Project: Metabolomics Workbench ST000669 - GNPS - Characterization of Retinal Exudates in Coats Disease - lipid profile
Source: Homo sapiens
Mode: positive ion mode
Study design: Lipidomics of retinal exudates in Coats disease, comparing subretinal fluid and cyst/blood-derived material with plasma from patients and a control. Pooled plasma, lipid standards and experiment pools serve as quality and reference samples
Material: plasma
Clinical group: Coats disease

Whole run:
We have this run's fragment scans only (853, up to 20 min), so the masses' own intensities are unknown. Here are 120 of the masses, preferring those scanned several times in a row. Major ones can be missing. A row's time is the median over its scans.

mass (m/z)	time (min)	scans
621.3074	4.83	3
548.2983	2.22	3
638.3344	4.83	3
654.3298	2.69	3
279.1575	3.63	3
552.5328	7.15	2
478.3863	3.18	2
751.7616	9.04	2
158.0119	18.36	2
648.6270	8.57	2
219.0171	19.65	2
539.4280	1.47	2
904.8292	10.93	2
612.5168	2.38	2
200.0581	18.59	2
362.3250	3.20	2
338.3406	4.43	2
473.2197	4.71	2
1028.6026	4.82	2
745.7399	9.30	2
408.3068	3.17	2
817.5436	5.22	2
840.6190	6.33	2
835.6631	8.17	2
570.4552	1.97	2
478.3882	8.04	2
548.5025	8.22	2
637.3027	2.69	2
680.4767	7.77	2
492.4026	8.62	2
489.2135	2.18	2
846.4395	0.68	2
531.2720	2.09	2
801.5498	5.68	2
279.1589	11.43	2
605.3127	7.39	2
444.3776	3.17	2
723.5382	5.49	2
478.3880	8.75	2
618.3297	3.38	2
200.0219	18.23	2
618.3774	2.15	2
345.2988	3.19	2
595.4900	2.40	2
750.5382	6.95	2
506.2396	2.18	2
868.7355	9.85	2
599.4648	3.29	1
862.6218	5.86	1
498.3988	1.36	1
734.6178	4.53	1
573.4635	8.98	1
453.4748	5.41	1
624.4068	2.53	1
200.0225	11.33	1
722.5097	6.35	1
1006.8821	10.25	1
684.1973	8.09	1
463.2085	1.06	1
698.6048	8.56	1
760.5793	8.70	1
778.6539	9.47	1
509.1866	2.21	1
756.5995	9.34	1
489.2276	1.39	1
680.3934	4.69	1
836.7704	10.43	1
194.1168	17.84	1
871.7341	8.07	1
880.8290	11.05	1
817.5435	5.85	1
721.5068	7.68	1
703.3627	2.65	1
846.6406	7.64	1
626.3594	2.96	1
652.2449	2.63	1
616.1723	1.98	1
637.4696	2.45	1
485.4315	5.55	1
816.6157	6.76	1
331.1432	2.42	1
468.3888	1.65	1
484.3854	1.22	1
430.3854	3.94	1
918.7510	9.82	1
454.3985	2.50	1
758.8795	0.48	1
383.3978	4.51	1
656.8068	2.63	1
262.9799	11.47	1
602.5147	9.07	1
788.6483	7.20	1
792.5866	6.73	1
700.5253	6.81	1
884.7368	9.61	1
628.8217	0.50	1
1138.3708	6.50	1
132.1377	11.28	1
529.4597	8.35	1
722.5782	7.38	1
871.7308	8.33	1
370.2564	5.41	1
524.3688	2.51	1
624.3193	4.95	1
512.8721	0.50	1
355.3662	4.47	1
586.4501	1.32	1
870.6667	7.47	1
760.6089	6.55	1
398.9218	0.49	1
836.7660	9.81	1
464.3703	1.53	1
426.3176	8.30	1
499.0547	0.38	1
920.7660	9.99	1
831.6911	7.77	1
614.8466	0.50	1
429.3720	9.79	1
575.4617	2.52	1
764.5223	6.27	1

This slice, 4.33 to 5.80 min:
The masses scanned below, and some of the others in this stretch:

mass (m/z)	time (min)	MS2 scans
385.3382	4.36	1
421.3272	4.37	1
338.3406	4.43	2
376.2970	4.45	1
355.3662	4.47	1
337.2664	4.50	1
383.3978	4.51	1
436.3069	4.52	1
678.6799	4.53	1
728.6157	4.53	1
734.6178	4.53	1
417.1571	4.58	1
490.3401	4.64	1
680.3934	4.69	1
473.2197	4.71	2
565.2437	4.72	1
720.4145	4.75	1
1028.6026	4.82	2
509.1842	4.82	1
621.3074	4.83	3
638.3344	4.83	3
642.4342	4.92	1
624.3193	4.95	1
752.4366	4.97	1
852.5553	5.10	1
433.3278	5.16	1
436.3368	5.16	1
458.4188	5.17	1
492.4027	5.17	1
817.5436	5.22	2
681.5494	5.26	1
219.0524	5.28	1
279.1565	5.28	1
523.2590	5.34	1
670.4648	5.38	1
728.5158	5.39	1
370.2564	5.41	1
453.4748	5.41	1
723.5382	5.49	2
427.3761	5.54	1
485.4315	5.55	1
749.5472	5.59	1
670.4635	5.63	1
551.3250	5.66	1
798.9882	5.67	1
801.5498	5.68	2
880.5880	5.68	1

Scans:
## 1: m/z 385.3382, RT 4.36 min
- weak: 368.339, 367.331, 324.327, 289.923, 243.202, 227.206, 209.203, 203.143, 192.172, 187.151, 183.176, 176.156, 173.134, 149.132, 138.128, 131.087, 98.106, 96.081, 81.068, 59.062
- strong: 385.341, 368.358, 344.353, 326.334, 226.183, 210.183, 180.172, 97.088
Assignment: By mass alone: 149.132 C11H17+, 138.128 C9H16N+, 96.081 C6H10N+. Formula: undetermined. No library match.

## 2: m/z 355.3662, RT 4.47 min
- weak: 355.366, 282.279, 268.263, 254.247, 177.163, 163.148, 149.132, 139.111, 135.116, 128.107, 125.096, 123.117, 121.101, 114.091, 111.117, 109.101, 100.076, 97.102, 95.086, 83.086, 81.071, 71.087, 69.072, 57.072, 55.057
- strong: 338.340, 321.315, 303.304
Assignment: Assigned product ions: 338.340 C22H44NO+, 135.116 C10H15+, 83.086 C6H11+. Best ion formula, uncertain: C22H47N2O+. Estimated probability 0.81.

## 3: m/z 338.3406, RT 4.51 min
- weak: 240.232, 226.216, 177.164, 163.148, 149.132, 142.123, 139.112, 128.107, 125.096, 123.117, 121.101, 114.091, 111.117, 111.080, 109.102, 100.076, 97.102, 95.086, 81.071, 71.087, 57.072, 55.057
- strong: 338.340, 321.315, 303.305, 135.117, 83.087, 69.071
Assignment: Fragment formulas: 321.315 C22H41O+, 303.305 C22H39+, 149.132 C11H17+, 135.117 C10H15+, 121.101 C9H13+, 97.102 C7H13+. The ion is C22H44NO+. Estimated probability 1.00. Likely class: Fatty Acyls.

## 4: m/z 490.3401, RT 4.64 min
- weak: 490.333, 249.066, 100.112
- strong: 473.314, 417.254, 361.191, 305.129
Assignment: Losses from the precursor: NH3 to 473.314. Peaks explained: 473.314 C29H46O3P+, 417.254 C25H38O3P+, 361.191 C21H30O3P+, 305.129 C17H22O3P+. Best ion formula, uncertain: C29H49NO3P+. Estimated probability 0.64.

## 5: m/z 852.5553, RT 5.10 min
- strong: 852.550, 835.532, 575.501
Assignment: Assigned product ions: 835.532 C43H80O13P+, 575.501 C37H67O4+. Likely formula C43H79O13P ([M+NH4]+, ion C43H83NO13P+). Estimated probability 0.97. Likely class: Glycerophospholipids.

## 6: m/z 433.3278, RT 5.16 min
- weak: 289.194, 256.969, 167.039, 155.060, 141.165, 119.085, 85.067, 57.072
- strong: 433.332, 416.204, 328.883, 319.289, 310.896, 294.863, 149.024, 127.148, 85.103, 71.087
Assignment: Fragment formulas: 127.148 C9H19+, 119.085 C9H11+. Best ion formula, uncertain: C27H45O4+.

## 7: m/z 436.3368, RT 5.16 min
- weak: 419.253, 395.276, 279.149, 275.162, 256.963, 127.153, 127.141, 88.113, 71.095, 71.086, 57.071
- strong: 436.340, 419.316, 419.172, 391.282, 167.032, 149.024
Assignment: Fragment formulas: 419.316 C26H43O4+, 149.024 C8H5O3+. Likely Diisononyl phthalate, CC(C)CCCCCCOC(=O)c1ccccc1C(=O)OCCCCCCC(C)C or a close isomer (C26H42O4, [M+NH4]+). Estimated probability 0.80. Likely class: Benzene and substituted derivatives.
Structure candidates for C26H42O4 [M+NH4]+, most likely first:
  Diisononyl phthalate, CC(C)CCCCCCOC(=O)c1ccccc1C(=O)OCCCCCCC(C)C 0.50
  Bis(3,5,5-trimethylhexyl) phthalate, CC(CCOC(=O)c1ccccc1C(=O)OCCC(C)CC(C)(C)C)CC(C)(C)C 0.06
  Dinonyl phthalate, CCCCCCCCCOC(=O)c1ccccc1C(=O)OCCCCCCCCC 0.03
  not listed 0.41

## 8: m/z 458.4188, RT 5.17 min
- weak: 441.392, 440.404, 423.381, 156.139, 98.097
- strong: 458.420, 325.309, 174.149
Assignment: Peaks explained: 441.392 C27H53O4+, 423.381 C27H51O3+, 325.309 C21H41O2+, 174.149 C9H20NO2+, 156.139 C9H18NO+, 98.097 C6H12N+. The ion is C27H56NO4+. Estimated probability 0.99. Likely class: Fatty Acyls.

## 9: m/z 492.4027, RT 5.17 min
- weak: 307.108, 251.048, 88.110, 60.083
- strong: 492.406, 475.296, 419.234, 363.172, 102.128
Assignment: By mass alone: 102.128 C6H16N+. Tentative formulas, best first: C30H54NO4+, score 0.32. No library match.

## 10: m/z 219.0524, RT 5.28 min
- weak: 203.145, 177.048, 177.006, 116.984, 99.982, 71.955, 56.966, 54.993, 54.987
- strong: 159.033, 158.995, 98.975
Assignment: Likely metal adduct ion. Estimated probability 0.60.

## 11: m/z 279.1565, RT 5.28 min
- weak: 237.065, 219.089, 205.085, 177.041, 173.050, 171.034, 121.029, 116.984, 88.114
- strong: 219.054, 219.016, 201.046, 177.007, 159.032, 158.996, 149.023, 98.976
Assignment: Reads as calcium adduct ion (CaC10H27N2O4+). Estimated probability 0.73.

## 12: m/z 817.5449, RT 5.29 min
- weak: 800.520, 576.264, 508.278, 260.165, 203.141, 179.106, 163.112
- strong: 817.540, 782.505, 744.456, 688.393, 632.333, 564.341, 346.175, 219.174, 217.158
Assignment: Losses from the precursor: H2O + NH3 to 782.505. Peaks explained: 782.505 C48H68N3O6+, 688.393 C40H54N3O7+, 632.333 C36H46N3O7+, 564.341 C33H46N3O5+, 346.175 C18H24N3O4+, 219.174 C15H23O+. Likely formula C48H69N3O7 ([M+NH4]+, ion C48H73N4O7+). Estimated probability 0.74. Likely class: Benzene and substituted derivatives.
Structure candidates for C48H69N3O7 [M+NH4]+, most likely first:
  CC(C)(C)c1cc(Cn2c(=O)n(Cc3cc(C(C)(C)C)c(O)c(C(C)(C)C)c3)c(=O)n(C(O)c3cc(C(C)(C)C)c(O)c(C(C)(C)C)c3)c2=O)cc(C(C)(C)C)c1O (in silico) 0.12
  CC(C)(C)c1cc(Cn2c(=O)n(Cc3cc(C(C)(C)C)c(O)c(C(C)(C)C)c3)c(=O)n(Cc3cc(C(C)(C)C)c(O)c(C(C)(C)CO)c3)c2=O)cc(C(C)(C)C)c1O (in silico) 0.04
  not listed 0.84

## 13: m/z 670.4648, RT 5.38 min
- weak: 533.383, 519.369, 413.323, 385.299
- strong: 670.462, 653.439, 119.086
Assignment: Losses from the precursor: NH3 to 653.439. Assigned product ions: 653.439 C40H61O7+, 119.086 C9H11+. Likely formula C40H60O7 ([M+NH4]+, ion C40H64NO7+). Estimated probability 0.79.

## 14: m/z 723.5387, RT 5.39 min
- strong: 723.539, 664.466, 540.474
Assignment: Losses from the precursor: C3H9N to 664.466. Tentatively the lipid SM 34:2;O2 (C39H77N2O6P, [M+Na]+). Estimated probability 0.55.

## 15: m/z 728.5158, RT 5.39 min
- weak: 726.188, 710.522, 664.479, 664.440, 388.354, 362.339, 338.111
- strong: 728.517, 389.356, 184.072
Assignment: Peaks explained: 362.339 C24H44NO+, 184.072 C5H15NO4P+. Level 3: PC 32:3 | C40H74NO8P | [M+H]+.

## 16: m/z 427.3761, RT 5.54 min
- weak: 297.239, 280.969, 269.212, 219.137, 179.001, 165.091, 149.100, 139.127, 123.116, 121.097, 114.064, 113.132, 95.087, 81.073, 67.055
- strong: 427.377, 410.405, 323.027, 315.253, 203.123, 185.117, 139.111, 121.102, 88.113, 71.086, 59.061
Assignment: Assigned ions: 315.253 C18H35O4+, 185.117 C10H17O3+. Likely formula C26H50O4 ([M+H]+, ion C26H51O4+).

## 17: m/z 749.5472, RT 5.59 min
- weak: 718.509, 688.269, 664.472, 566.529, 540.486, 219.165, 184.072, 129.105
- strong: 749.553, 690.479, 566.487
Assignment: Likely formula C41H79N2O6P ([M+Na]+, ion C41H79N2NaO6P+). Estimated probability 0.97. Likely class: Sphingolipids.

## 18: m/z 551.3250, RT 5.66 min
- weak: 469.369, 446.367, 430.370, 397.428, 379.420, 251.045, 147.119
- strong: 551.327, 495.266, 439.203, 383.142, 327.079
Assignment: Losses from the precursor: C4H8 to 495.266. Fragments: 495.266 C30H40O4P+, 439.203 C26H32O4P+. [M+H]+ of C34H47O4P; best candidate, uncertain: bis(2,4-ditert-butylphenyl) phenyl phosphate, CC(C)(C)c1ccc(OP(=O)(Oc2ccccc2)Oc2ccc(C(C)(C)C)cc2C(C)(C)C)c(C(C)(C)C)c1. Estimated probability 0.55. Likely class: Organic phosphoric acids and derivatives.
Structure candidates for C34H47O4P [M+H]+, most likely first:
  bis(2,4-ditert-butylphenyl) phenyl phosphate, CC(C)(C)c1ccc(OP(=O)(Oc2ccccc2)Oc2ccc(C(C)(C)C)cc2C(C)(C)C)c(C(C)(C)C)c1 0.55
  not listed 0.45

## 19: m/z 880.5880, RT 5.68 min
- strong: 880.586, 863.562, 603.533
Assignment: Losses from the precursor: NH3 to 863.562. Peaks explained: 863.562 C45H84O13P+, 603.533 C39H71O4+. Likely formula C45H83O13P ([M+NH4]+, ion C45H87NO13P+). Estimated probability 1.00. Likely class: Glycerophospholipids.

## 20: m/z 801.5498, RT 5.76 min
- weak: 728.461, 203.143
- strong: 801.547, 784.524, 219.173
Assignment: Losses from the precursor: NH3 to 784.524. Fragment formulas: 784.524 C48H70N3O6+, 219.173 C15H23O+. [M+NH4]+ of C48H69N3O6; best candidate, uncertain: Irganox 3114, CC(C)(C)c1cc(Cn2c(=O)n(Cc3cc(C(C)(C)C)c(O)c(C(C)(C)C)c3)c(=O)n(Cc3cc(C(C)(C)C)c(O)c(C(C)(C)C)c3)c2=O)cc(C(C)(C)C)c1O. Estimated probability 0.65. Likely class: Benzene and substituted derivatives.
Structure candidates for C48H69N3O6 [M+NH4]+, most likely first:
  Irganox 3114, CC(C)(C)c1cc(Cn2c(=O)n(Cc3cc(C(C)(C)C)c(O)c(C(C)(C)C)c3)c(=O)n(Cc3cc(C(C)(C)C)c(O)c(C(C)(C)C)c3)c2=O)cc(C(C)(C)C)c1O 0.65
  not listed 0.35

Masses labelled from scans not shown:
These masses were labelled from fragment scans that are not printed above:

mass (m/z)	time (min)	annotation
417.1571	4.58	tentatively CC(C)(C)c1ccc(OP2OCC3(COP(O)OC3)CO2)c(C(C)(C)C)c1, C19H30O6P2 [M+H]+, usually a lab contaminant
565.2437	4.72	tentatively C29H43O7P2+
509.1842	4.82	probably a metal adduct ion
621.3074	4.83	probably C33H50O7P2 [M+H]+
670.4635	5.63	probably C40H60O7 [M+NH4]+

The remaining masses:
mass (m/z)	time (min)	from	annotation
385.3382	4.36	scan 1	unlabelled
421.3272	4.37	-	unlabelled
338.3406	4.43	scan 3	C22H44NO+
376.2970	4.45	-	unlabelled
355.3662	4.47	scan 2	tentatively C22H47N2O+
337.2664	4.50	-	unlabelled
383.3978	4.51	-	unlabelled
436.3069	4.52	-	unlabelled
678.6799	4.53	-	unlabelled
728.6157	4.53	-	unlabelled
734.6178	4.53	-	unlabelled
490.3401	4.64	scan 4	tentatively C29H49NO3P+
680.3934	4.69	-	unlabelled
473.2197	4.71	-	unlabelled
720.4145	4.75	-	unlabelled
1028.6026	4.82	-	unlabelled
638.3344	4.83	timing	probably [M+NH4]+ of the molecule that gives 621.3074 (C33H50O7P2)
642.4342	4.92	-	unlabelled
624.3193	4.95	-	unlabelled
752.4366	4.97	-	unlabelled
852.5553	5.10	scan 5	probably C43H79O13P [M+NH4]+
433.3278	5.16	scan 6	tentatively C27H45O4+
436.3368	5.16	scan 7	likely Diisononyl phthalate or an isomer, C26H42O4 [M+NH4]+, usually a lab contaminant
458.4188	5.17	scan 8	C27H56NO4+
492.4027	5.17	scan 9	unlabelled
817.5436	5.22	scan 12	probably C48H69N3O7 [M+NH4]+
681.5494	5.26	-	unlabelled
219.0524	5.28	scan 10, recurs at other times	probably a metal adduct ion (perhaps background, or a peak's tail)
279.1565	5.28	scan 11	probably a calcium adduct ion
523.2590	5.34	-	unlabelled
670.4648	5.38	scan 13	probably C40H60O7 [M+NH4]+
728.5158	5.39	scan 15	PC 32:3, C40H74NO8P [M+H]+
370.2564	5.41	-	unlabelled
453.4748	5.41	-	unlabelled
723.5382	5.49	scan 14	tentatively SM 34:2;O2, C39H77N2O6P [M+Na]+
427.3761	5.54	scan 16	probably C26H50O4 [M+H]+
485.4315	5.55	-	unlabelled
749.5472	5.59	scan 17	probably C41H79N2O6P [M+Na]+
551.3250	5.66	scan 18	tentatively bis(2,4-ditert-butylphenyl) phenyl phosphate, C34H47O4P [M+H]+, usually a lab contaminant
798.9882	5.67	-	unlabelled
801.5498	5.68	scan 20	tentatively Irganox 3114, C48H69N3O6 [M+NH4]+, usually a lab contaminant
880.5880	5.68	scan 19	probably C45H83O13P [M+NH4]+

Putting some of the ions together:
- At 4.83 min, 2 masses probably come from one molecule, C33H50O7P2: 621.3074 [M+H]+ and 638.3344 [M+NH4]+.